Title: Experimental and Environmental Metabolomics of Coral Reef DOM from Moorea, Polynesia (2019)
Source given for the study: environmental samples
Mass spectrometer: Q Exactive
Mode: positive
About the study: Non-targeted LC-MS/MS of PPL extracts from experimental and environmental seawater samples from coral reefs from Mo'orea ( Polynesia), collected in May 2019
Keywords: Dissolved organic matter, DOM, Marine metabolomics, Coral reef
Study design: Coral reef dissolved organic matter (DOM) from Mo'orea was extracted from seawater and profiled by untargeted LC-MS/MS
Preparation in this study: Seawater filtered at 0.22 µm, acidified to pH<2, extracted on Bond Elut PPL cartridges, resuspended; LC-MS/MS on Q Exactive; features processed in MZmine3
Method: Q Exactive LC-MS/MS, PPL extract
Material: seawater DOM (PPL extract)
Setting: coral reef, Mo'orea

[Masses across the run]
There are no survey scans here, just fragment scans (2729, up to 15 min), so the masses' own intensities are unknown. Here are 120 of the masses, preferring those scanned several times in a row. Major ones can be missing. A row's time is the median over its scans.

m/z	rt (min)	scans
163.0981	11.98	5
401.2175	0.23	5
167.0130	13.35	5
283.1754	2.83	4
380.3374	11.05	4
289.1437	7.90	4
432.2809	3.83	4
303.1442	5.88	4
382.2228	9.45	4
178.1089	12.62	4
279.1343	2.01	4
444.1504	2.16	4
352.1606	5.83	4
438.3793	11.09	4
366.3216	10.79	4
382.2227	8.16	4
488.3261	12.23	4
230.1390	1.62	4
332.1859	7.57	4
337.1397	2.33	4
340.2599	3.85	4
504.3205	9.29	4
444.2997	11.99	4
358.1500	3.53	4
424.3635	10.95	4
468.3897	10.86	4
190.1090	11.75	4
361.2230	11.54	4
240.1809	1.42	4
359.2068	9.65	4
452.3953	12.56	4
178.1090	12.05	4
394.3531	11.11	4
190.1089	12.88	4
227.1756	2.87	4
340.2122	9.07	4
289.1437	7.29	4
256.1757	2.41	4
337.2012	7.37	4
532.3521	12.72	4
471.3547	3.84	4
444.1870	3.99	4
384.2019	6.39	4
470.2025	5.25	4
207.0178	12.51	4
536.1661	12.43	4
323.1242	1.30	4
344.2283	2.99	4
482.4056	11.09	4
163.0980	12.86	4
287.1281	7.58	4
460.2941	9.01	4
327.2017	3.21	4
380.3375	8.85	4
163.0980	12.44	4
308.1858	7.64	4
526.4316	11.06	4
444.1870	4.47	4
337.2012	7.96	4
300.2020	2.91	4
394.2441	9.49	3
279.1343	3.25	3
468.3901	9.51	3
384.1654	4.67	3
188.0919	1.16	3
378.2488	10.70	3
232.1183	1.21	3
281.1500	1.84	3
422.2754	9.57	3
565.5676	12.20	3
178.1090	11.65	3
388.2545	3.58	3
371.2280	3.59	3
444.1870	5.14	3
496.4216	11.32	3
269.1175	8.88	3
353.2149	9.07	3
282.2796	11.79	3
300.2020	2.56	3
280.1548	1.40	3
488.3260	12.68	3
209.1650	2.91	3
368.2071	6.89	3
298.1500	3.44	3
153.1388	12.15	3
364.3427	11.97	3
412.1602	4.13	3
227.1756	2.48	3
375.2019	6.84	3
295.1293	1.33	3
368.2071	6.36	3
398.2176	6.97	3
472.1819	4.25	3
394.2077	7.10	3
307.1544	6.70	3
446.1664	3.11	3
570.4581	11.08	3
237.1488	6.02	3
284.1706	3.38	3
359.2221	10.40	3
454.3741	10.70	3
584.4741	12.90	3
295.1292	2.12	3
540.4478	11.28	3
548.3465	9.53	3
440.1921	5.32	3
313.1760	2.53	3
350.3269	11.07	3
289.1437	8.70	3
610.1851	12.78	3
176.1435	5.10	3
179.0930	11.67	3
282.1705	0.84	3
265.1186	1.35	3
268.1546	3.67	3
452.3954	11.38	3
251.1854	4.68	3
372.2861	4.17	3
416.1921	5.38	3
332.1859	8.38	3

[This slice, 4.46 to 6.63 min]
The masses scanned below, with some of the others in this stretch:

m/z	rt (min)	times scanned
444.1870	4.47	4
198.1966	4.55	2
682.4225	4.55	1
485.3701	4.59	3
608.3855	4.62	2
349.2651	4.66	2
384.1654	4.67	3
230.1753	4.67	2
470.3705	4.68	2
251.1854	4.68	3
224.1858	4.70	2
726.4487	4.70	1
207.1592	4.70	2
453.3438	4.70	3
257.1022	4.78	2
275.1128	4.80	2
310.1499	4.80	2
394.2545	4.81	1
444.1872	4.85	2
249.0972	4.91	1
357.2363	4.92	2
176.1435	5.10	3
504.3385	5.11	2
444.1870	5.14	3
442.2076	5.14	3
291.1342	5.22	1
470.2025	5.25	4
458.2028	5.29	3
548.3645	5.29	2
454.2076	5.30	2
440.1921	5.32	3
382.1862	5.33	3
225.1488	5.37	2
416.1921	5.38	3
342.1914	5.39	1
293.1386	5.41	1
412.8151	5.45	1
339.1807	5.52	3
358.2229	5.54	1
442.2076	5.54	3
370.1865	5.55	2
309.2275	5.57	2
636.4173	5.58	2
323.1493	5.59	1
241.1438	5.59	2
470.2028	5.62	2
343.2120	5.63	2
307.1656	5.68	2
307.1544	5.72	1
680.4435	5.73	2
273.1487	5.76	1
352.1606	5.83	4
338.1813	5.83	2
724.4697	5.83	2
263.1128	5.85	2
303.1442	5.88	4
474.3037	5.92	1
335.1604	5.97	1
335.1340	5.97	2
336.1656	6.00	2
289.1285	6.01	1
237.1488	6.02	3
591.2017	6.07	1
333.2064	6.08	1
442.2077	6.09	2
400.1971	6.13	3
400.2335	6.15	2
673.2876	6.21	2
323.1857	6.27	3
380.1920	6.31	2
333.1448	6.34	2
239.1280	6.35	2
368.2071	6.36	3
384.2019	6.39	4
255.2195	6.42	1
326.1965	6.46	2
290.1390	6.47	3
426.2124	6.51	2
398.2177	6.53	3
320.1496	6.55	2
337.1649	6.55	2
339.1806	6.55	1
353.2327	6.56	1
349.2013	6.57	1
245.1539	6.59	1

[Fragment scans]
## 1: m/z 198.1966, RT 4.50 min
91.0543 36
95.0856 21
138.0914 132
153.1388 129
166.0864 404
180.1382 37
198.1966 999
Tentative composition C11H24N3+. This ion alone may not settle the call.

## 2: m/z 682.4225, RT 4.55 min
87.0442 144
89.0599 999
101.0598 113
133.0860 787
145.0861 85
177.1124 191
Likely formula C29H60O16 ([M+NH4]+, ion C29H64NO16+). Estimated probability 0.79.
Candidates for C29H60O16 [M+NH4]+, with the chance of each: OCCOCCOCCOCCOCCOCCOCCOCC(O)COCCOCCOCCOCCOCCOCCO (in silico), p=9%; COC(O)COCCOCCOCCOCCOCCOCCOCCOCCOCCOCCOCCOCCOCCO, p=5%; OCCOCCOCCOCCOCCOCCOCC(O)CC(O)COCCOCCOCCOCCOCCOCCO (in silico), p=3%; other, p=83%
Fragment ions: 87.0442: C4H7O2+; 89.0599: C4H9O2+; 101.0598: C5H9O2+; 133.0860: C6H13O3+; 145.0861: C7H13O3+; 177.1124: C8H17O4+

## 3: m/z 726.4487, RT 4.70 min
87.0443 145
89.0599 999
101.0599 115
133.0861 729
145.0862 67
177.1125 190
Likely formula C31H64O17 ([M+NH4]+, ion C31H68NO17+). Estimated probability 0.81. Class: Glycerolipids.
Candidates for C31H64O17 [M+NH4]+, with the chance of each: OCCOCCOCCOCCOCCOCCOCCOCC(O)COCCOCCOCCOCCOCCOCCOCCO (in silico), p=7%; OCCOCCOCCOCCOCCOCCOCCOCCOCC(O)COCCOCCOCCOCCOCCOCCO (in silico), p=3%; other, p=90%
Fragment ions: 87.0443: C4H7O2+; 89.0599: C4H9O2+; 101.0599: C5H9O2+; 133.0861: C6H13O3+; 145.0862: C7H13O3+; 177.1125: C8H17O4+

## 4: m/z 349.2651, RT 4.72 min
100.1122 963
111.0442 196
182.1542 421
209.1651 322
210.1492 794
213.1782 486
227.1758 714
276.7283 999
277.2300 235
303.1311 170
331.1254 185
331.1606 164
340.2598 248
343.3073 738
Small ions: 111.0442 C6H7O2+, 100.1122 C6H14N+.

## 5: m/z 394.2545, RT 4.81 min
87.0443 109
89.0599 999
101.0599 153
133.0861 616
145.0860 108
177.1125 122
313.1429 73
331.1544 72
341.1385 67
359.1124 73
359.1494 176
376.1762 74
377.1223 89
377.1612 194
Small ions: 145.0860 C7H13O3+, 133.0861 C6H13O3+, 101.0599 C5H9O2+, 89.0599 C4H9O2+, 87.0443 C4H7O2+. Commonly read as 133.0861 (polyethylene glycol unit), 89.0599 (polyethylene glycol unit), though other structures fit.

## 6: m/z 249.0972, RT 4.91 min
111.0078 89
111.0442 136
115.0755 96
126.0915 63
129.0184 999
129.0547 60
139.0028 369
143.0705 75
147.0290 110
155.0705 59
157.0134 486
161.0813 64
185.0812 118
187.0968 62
Tentatively 2-(2-butoxy-2-oxoethyl)-2-hydroxybutanedioic acid, CCCCOC(=O)CC(O)(CC(=O)O)C(=O)O or a related isomer (C10H16O7, [M+H]+). Estimated probability 0.50. Class: Carboxylic acids and derivatives.
Candidates for C10H16O7 [M+H]+, with the chance of each: 2-(2-butoxy-2-oxoethyl)-2-hydroxybutanedioic acid, CCCCOC(=O)CC(O)(CC(=O)O)C(=O)O, p=28%; other, p=72%
Fragment ions: 111.0078: C5H3O3+; 111.0442: C6H7O2+; 115.0755: C6H11O2+; 129.0184: C5H5O4+; 129.0547: C6H9O3+; 143.0705: C7H11O3+; 147.0290: C5H7O5+; 155.0705: C8H11O3+ (loss of C2H6O4); 161.0813: C7H13O4+ (loss of C3H4O3); 185.0812: C9H13O4+ (loss of CH2O2 + H2O); 187.0968: C9H15O4+ (loss of CH2O3)

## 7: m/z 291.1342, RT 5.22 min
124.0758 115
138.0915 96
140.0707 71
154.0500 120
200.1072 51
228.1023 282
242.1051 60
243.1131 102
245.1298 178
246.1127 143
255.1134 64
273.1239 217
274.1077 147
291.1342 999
Likely formula C15H18N2O4 ([M+H]+, ion C15H19N2O4+). Estimated probability 0.79.
Fragment ions: 124.0758: C7H10NO+; 138.0915: C8H12NO+; 140.0707: C7H10NO2+; 154.0500: C7H8NO3+; 200.1072: C13H14NO+ (loss of C2H5NO3); 228.1023: C14H14NO2+ (loss of CH5NO2); 242.1051: C14H14N2O2+•; 243.1131: C14H15N2O2+ (loss of CH4O2); 245.1298: C14H17N2O2+ (loss of CH2O2); 246.1127: C14H16NO3+ (loss of CH3NO); 255.1134: C15H15N2O2+ (loss of 2 H2O); 273.1239: C15H17N2O3+ (loss of H2O); 274.1077: C15H16NO4+ (loss of NH3); 291.1342: C15H19N2O4+ precursor

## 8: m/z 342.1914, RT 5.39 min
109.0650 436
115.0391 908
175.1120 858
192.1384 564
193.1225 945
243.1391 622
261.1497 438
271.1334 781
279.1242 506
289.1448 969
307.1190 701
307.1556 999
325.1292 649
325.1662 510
Ion formula C17H28NO6+; adduct and structure open. Estimated probability 0.99.
Fragment ions: 109.0650: C7H9O+; 115.0391: C5H7O3+; 175.1120: C12H15O+; 192.1384: C12H18NO+; 193.1225: C12H17O2+; 243.1391: C16H19O2+; 261.1497: C16H21O3+; 271.1334: C17H19O3+; 289.1448: C17H21O4+ (loss of 2 H2O + NH3)

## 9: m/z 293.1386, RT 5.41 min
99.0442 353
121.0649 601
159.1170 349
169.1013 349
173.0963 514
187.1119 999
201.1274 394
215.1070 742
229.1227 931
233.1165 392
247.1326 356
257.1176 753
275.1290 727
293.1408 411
The ion is best explained as C16H21O5+.
Fragment ions: 99.0442: C5H7O2+; 121.0649: C8H9O+; 159.1170: C12H15+; 169.1013: C13H13+; 173.0963: C12H13O+; 187.1119: C13H15O+; 201.1274: C14H17O+ (loss of C2H4O4); 215.1070: C14H15O2+ (loss of C2H6O3); 229.1227: C15H17O2+ (loss of CH2O2 + H2O); 247.1326: C15H19O3+ (loss of CH2O2); 257.1176: C16H17O3+ (loss of 2 H2O); 275.1290: C16H19O4+ (loss of H2O); 293.1408: C16H21O5+ precursor

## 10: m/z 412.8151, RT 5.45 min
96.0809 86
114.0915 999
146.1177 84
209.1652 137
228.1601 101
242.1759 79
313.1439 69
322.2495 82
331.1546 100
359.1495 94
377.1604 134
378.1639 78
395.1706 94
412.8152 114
Small ions: 146.1177 C7H16NO2+, 114.0915 C6H12NO+, 96.0809 C6H10N+.

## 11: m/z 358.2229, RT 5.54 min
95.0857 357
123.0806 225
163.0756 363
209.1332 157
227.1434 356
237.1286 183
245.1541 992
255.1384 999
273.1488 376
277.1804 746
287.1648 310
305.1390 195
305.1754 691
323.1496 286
Tentative composition C18H32NO6+. Estimated probability 0.81.
Fragment ions: 95.0857: C7H11+; 123.0806: C8H11O+; 163.0756: C10H11O2+; 209.1332: C16H17+; 227.1434: C16H19O+; 245.1541: C16H21O2+; 255.1384: C17H19O2+; 273.1488: C17H21O3+; 277.1804: C17H25O3+; 287.1648: C18H23O3+; 305.1754: C18H25O4+ (loss of 2 H2O + NH3)

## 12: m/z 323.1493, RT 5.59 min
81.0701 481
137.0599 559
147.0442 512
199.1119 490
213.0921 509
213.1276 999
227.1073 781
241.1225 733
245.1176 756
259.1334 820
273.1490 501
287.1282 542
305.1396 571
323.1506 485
Ion formula C17H23O6+; adduct and structure open. Estimated probability 1.00.
Fragment ions: 81.0701: C6H9+; 137.0599: C8H9O2+; 147.0442: C9H7O2+; 199.1119: C14H15O+; 213.0921: C14H13O2+; 213.1276: C15H17O+; 227.1073: C15H15O2+; 241.1225: C16H17O2+; 245.1176: C15H17O3+ (loss of C2H6O3); 259.1334: C16H19O3+ (loss of CH2O2 + H2O); 287.1282: C17H19O4+ (loss of 2 H2O); 305.1396: C17H21O5+ (loss of H2O); 323.1506: C17H23O6+ precursor

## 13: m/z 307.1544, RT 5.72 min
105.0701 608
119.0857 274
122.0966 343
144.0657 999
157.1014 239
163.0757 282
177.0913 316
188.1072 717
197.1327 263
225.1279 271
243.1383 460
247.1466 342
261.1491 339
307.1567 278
Likely formula C17H22O5 ([M+H]+, ion C17H23O5+). Estimated probability 0.76.
Fragment ions: 105.0701: C8H9+; 119.0857: C9H11+; 157.1014: C12H13+; 163.0757: C10H11O2+; 177.0913: C11H13O2+; 197.1327: C15H17+; 225.1279: C16H17O+; 243.1383: C16H19O2+ (loss of CH2O2 + H2O); 261.1491: C16H21O3+ (loss of CH2O2); 307.1567: C17H23O5+ precursor

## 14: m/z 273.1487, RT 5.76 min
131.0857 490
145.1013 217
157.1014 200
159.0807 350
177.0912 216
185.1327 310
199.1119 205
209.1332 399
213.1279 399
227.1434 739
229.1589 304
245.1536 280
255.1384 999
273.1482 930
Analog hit: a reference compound | C=C1C(=O)OC2C1CCC(C)C(CCC(=O)O)C2(C)O | [M+H-2H2O]+ | delta +26.0157 | +C2H2. Ion formula C17H21O3+. The formula is firmer than the structure.
Fragment ions: 131.0857: C10H11+; 145.1013: C11H13+; 157.1014: C12H13+; 159.0807: C11H11O+; 185.1327: C14H17+ (loss of C3H4O3); 199.1119: C14H15O+ (loss of C3H6O2); 209.1332: C16H17+ (loss of CH2O2 + H2O); 213.1279: C15H17O+ (loss of C2H4O2); 227.1434: C16H19O+ (loss of CH2O2); 245.1536: C16H21O2+ (loss of CO); 255.1384: C17H19O2+ (loss of H2O); 273.1482: C17H21O3+ precursor

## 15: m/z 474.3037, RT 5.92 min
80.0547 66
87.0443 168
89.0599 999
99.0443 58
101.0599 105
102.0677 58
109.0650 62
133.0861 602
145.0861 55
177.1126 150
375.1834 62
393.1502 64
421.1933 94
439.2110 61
Small ions: 145.0861 C7H13O3+, 133.0861 C6H13O3+, 109.0650 C7H9O+, 101.0599 C5H9O2+, 99.0443 C5H7O2+, 89.0599 C4H9O2+, 87.0443 C4H7O2+. Commonly read as 133.0861 (polyethylene glycol unit), 89.0599 (polyethylene glycol unit), though other structures fit.

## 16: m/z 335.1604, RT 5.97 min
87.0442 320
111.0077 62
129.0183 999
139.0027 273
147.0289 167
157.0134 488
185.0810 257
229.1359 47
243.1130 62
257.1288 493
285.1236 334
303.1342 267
Likely formula C17H22N2O5 ([M+H]+, ion C17H23N2O5+). Estimated probability 0.74.
Fragment ions: 87.0442: C4H7O2+; 111.0077: C5H3O3+; 129.0183: C5H5O4+; 147.0289: C5H7O5+; 157.0134: C6H5O5+; 185.0810: C9H13O4+; 243.1130: C14H15N2O2+ (loss of C3H8O3); 257.1288: C15H17N2O2+ (loss of C2H6O3); 285.1236: C16H17N2O3+; 303.1342: C16H19N2O4+ (loss of CH4O)

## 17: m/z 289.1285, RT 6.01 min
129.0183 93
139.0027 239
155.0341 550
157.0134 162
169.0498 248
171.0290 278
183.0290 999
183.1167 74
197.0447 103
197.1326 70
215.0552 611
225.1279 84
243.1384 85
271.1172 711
Tentative composition C13H21O7+. Estimated probability 0.65.
Fragment ions: 129.0183: C5H5O4+; 155.0341: C7H7O4+; 157.0134: C6H5O5+; 169.0498: C8H9O4+; 171.0290: C7H7O5+; 215.0552: C9H11O6+ (loss of C4H10O); 271.1172: C13H19O6+ (loss of H2O)

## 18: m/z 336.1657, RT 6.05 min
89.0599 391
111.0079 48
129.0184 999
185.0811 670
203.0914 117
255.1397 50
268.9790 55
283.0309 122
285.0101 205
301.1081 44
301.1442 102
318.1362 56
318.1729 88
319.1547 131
Small ions: 129.0184 C5H5O4+, 89.0599 C4H9O2+. Commonly read as 89.0599 (polyethylene glycol unit), though other structures fit.

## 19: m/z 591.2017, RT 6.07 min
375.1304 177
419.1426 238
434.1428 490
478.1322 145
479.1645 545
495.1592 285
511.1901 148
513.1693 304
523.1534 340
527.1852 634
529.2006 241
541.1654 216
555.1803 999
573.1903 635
Losses from the precursor: H2O to 573.1903, 2 H2O to 555.1803, CH2O2 + H2O to 527.1852. Formula candidates: C22H36N2NaO15+, score 0.79; C28H35N2O10S+, score 0.18. If right, neutral C22H36N2O15, [M+Na]+. Under C22H36N2NaO15+: fragments: 573.1903 C22H34N2NaO14+, 529.2006 C21H34N2NaO12+, 527.1852 C21H32N2NaO12+, 513.1693 C20H30N2NaO12+, 511.1901 C21H32N2NaO11+, 375.1304 C16H23O10+.

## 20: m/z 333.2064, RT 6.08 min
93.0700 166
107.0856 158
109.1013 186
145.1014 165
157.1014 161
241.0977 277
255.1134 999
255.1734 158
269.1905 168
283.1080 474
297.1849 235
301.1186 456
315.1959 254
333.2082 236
Ion formula C20H29O4+; adduct and structure open. Estimated probability 0.94.
Fragment ions: 93.0700: C7H9+; 107.0856: C8H11+; 109.1013: C8H13+; 145.1014: C11H13+; 157.1014: C12H13+; 269.1905: C19H25O+ (loss of CH2O2 + H2O); 297.1849: C20H25O2+ (loss of 2 H2O); 315.1959: C20H27O3+ (loss of H2O); 333.2082: C20H29O4+ precursor

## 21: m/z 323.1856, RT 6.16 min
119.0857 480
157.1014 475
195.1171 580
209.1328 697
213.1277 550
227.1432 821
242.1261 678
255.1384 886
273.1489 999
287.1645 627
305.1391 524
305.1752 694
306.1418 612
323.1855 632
Likely formula C18H26O5 ([M+H]+, ion C18H27O5+). Estimated probability 0.71.
Fragment ions: 119.0857: C9H11+; 157.1014: C12H13+; 195.1171: C15H15+; 209.1328: C16H17+; 213.1277: C15H17O+; 227.1432: C16H19O+; 255.1384: C17H19O2+; 273.1489: C17H21O3+; 287.1645: C18H23O3+ (loss of 2 H2O); 305.1752: C18H25O4+ (loss of H2O); 323.1855: C18H27O5+ precursor

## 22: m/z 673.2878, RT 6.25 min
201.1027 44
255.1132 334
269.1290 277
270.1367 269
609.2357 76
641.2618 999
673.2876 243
Losses from the precursor: CH4O to 641.2618. Formula candidates: C36H41N4O9+, score 0.10.

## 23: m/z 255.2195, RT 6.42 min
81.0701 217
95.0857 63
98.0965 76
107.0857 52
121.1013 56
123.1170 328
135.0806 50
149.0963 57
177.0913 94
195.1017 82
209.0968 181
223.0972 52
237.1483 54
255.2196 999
Small ions: 98.0965 C6H12N+.

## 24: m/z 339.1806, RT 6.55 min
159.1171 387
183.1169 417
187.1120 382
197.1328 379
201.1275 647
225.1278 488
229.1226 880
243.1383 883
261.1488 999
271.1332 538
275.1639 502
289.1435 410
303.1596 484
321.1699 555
Ion formula C18H27O6+; adduct and structure open. Estimated probability 1.00.
Fragment ions: 159.1171: C12H15+; 183.1169: C14H15+; 187.1120: C13H15O+; 197.1328: C15H17+; 201.1275: C14H17O+; 225.1278: C16H17O+; 229.1226: C15H17O2+; 243.1383: C16H19O2+; 261.1488: C16H21O3+ (loss of C2H6O3); 271.1332: C17H19O3+; 275.1639: C17H23O3+ (loss of CH2O2 + H2O); 289.1435: C17H21O4+; 303.1596: C18H23O4+ (loss of 2 H2O); 321.1699: C18H25O5+ (loss of H2O)

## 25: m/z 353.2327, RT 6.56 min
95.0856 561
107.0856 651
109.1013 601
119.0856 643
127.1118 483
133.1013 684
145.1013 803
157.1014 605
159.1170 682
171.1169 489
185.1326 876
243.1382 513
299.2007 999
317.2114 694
Ion formula C20H33O5+; adduct and structure open. Estimated probability 1.00.
Fragment ions: 95.0856: C7H11+; 107.0856: C8H11+; 109.1013: C8H13+; 119.0856: C9H11+; 127.1118: C8H15O+; 133.1013: C10H13+; 145.1013: C11H13+; 157.1014: C12H13+; 159.1170: C12H15+; 171.1169: C13H15+; 185.1326: C14H17+; 299.2007: C20H27O2+ (loss of 3 H2O); 317.2114: C20H29O3+ (loss of 2 H2O)

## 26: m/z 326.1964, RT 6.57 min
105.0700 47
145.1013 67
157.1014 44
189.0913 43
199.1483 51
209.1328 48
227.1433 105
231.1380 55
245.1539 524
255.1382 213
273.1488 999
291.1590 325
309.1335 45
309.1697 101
Likely formula C17H24O5 ([M+NH4]+, ion C17H28NO5+). Estimated probability 1.00.
Fragment ions: 105.0700: C8H9+; 145.1013: C11H13+; 157.1014: C12H13+; 199.1483: C15H19+; 209.1328: C16H17+; 227.1433: C16H19O+; 231.1380: C15H19O2+; 245.1539: C16H21O2+; 255.1382: C17H19O2+; 273.1488: C17H21O3+ (loss of 2 H2O + NH3); 291.1590: C17H23O4+ (loss of H2O + NH3); 309.1697: C17H25O5+ (loss of NH3)

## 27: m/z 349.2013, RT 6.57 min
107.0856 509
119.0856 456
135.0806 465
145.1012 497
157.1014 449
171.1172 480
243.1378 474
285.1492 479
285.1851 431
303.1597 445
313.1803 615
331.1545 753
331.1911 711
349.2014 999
Likely formula C20H28O5 ([M+H]+, ion C20H29O5+). Estimated probability 0.87.
Fragment ions: 107.0856: C8H11+; 119.0856: C9H11+; 135.0806: C9H11O+; 145.1012: C11H13+; 157.1014: C12H13+; 171.1172: C13H15+; 243.1378: C16H19O2+; 285.1492: C18H21O3+; 285.1851: C19H25O2+ (loss of CH2O2 + H2O); 303.1597: C18H23O4+ (loss of C2H6O); 313.1803: C20H25O3+ (loss of 2 H2O); 331.1911: C20H27O4+ (loss of H2O); 349.2014: C20H29O5+ precursor

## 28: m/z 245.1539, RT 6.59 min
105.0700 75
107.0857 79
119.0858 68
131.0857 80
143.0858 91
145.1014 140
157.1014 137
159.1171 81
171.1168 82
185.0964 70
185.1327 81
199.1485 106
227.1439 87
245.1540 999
Ion formula C16H21O2+; adduct and structure open. Estimated probability 1.00.
Fragment ions: 105.0700: C8H9+; 107.0857: C8H11+; 119.0858: C9H11+; 131.0857: C10H11+; 143.0858: C11H11+; 145.1014: C11H13+; 157.1014: C12H13+ (loss of C4H8O2); 159.1171: C12H15+ (loss of C4H6O2); 171.1168: C13H15+ (loss of C3H6O2); 185.0964: C13H13O+ (loss of C3H8O); 185.1327: C14H17+ (loss of C2H4O2); 199.1485: C15H19+ (loss of CH2O2); 227.1439: C16H19O+ (loss of H2O); 245.1540: C16H21O2+ precursor

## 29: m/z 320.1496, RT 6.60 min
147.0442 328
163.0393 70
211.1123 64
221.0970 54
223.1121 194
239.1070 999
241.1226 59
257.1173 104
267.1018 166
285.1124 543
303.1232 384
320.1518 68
Ion formula C17H22NO5+; adduct and structure open. Estimated probability 1.00.
Fragment ions: 147.0442: C9H7O2+; 163.0393: C9H7O3+; 211.1123: C15H15O+; 221.0970: C16H13O+; 223.1121: C16H15O+; 239.1070: C16H15O2+; 241.1226: C16H17O2+ (loss of CH5NO3); 257.1173: C16H17O3+ (loss of CH5NO2); 267.1018: C17H15O3+ (loss of 2 H2O + NH3); 285.1124: C17H17O4+ (loss of H2O + NH3); 303.1232: C17H19O5+ (loss of NH3); 320.1518: C17H22NO5+ precursor

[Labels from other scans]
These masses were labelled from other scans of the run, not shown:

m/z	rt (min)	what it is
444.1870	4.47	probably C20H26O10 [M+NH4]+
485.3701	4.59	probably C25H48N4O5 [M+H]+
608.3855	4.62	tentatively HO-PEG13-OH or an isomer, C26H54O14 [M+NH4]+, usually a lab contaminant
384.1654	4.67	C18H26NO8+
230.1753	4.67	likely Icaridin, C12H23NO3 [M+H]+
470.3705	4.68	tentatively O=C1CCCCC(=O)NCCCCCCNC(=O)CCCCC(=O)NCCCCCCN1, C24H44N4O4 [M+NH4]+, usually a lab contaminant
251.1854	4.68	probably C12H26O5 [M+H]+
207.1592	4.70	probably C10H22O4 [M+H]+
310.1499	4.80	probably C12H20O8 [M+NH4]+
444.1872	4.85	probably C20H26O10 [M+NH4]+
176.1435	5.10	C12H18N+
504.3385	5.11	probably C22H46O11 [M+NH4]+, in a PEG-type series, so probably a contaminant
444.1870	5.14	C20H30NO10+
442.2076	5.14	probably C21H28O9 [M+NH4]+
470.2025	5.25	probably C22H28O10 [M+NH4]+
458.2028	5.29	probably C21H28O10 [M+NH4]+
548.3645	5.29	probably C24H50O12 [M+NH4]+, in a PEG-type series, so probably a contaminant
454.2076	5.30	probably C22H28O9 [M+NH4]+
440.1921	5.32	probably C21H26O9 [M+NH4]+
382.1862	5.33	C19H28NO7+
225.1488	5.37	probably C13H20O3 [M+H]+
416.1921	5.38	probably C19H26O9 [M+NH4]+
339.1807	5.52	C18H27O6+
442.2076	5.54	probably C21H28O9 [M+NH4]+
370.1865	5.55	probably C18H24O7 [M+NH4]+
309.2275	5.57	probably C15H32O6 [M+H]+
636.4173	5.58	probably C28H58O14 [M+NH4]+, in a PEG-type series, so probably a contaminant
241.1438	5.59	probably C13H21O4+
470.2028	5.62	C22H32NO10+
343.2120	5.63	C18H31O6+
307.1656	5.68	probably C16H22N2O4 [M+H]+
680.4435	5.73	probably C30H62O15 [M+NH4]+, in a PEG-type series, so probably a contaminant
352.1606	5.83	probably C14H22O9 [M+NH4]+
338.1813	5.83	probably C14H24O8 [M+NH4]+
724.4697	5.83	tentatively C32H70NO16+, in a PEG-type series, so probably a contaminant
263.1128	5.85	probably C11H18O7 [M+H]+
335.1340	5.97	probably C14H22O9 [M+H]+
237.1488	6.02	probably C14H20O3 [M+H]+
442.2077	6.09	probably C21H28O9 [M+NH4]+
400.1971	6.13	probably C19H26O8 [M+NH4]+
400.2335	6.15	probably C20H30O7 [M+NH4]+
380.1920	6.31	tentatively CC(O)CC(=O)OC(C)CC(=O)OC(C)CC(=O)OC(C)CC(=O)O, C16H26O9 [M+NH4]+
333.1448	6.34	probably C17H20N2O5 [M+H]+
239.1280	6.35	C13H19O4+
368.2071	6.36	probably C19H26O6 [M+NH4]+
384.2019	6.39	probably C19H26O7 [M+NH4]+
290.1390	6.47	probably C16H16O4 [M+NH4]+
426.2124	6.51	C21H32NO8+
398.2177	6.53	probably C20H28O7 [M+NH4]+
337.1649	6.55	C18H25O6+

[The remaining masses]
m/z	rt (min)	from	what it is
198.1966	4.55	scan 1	tentatively C11H24N3+
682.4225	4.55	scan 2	probably C29H60O16 [M+NH4]+, in a PEG-type series, so probably a contaminant
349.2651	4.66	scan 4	unassigned
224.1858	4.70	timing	probably [M+NH4]+ of the molecule that gives 207.1592 (C10H22O4)
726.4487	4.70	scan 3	probably C31H64O17 [M+NH4]+, in a PEG-type series, so probably a contaminant
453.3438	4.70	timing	probably [M+H]+ of the molecule that gives 470.3705 (tentatively O=C1CCCCC(=O)NCCCCCCNC(=O)CCCCC(=O)NCCCCCCN1), usually a lab contaminant
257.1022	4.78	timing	probably [M+H-2H2O]+ of the molecule that gives 310.1499 (C12H20O8)
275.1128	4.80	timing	probably [M+H-H2O]+ of the molecule that gives 310.1499 (C12H20O8)
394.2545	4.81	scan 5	unassigned
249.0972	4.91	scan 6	tentatively 2-(2-butoxy-2-oxoethyl)-2-hydroxybutanedioic acid or an isomer, C10H16O7 [M+H]+
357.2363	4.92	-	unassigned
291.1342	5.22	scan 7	probably C15H18N2O4 [M+H]+
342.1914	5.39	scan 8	C17H28NO6+
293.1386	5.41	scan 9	C16H21O5+
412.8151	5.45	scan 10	unassigned
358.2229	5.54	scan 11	tentatively C18H32NO6+
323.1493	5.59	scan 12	C17H23O6+
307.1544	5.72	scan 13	probably C17H22O5 [M+H]+
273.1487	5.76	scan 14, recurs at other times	C17H21O3+ (perhaps background, or a peak's tail)
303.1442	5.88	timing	probably [M+H-H2O]+ of the molecule that gives 338.1813 (C14H24O8)
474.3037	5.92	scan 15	unassigned
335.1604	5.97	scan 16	probably C17H22N2O5 [M+H]+
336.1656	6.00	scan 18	unassigned
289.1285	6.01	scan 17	tentatively C13H21O7+
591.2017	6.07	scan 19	unassigned
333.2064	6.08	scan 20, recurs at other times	C20H29O4+ (perhaps background, or a peak's tail)
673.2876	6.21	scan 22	unassigned
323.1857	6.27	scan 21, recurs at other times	probably C18H26O5 [M+H]+ (perhaps background, or a peak's tail)
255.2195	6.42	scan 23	unassigned
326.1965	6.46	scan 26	probably C17H24O5 [M+NH4]+
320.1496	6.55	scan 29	C17H22NO5+
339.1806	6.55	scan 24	C18H27O6+
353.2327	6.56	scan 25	C20H33O5+
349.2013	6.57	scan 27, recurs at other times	probably C20H28O5 [M+H]+ (perhaps background, or a peak's tail)
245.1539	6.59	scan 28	C16H21O2+

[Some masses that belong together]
- At 4.68 min, 2 masses probably come from one molecule, tentatively O=C1CCCCC(=O)NCCCCCCNC(=O)CCCCC(=O)NCCCCCCN1 (C24H44N4O4), usually a lab contaminant: 470.3705 [M+NH4]+ and 453.3438 [M+H]+.
- At 4.70 min, 2 masses probably come from one molecule, C10H22O4: 207.1592 [M+H]+ and 224.1858 [M+NH4]+.
- At 4.80 min, 3 masses probably come from one molecule, C12H20O8: 310.1499 [M+NH4]+, 275.1128 [M+H-H2O]+ and 257.1022 [M+H-2H2O]+.
- At 5.83 min, 2 masses probably come from one molecule, C14H24O8: 338.1813 [M+NH4]+ and 303.1442 [M+H-H2O]+.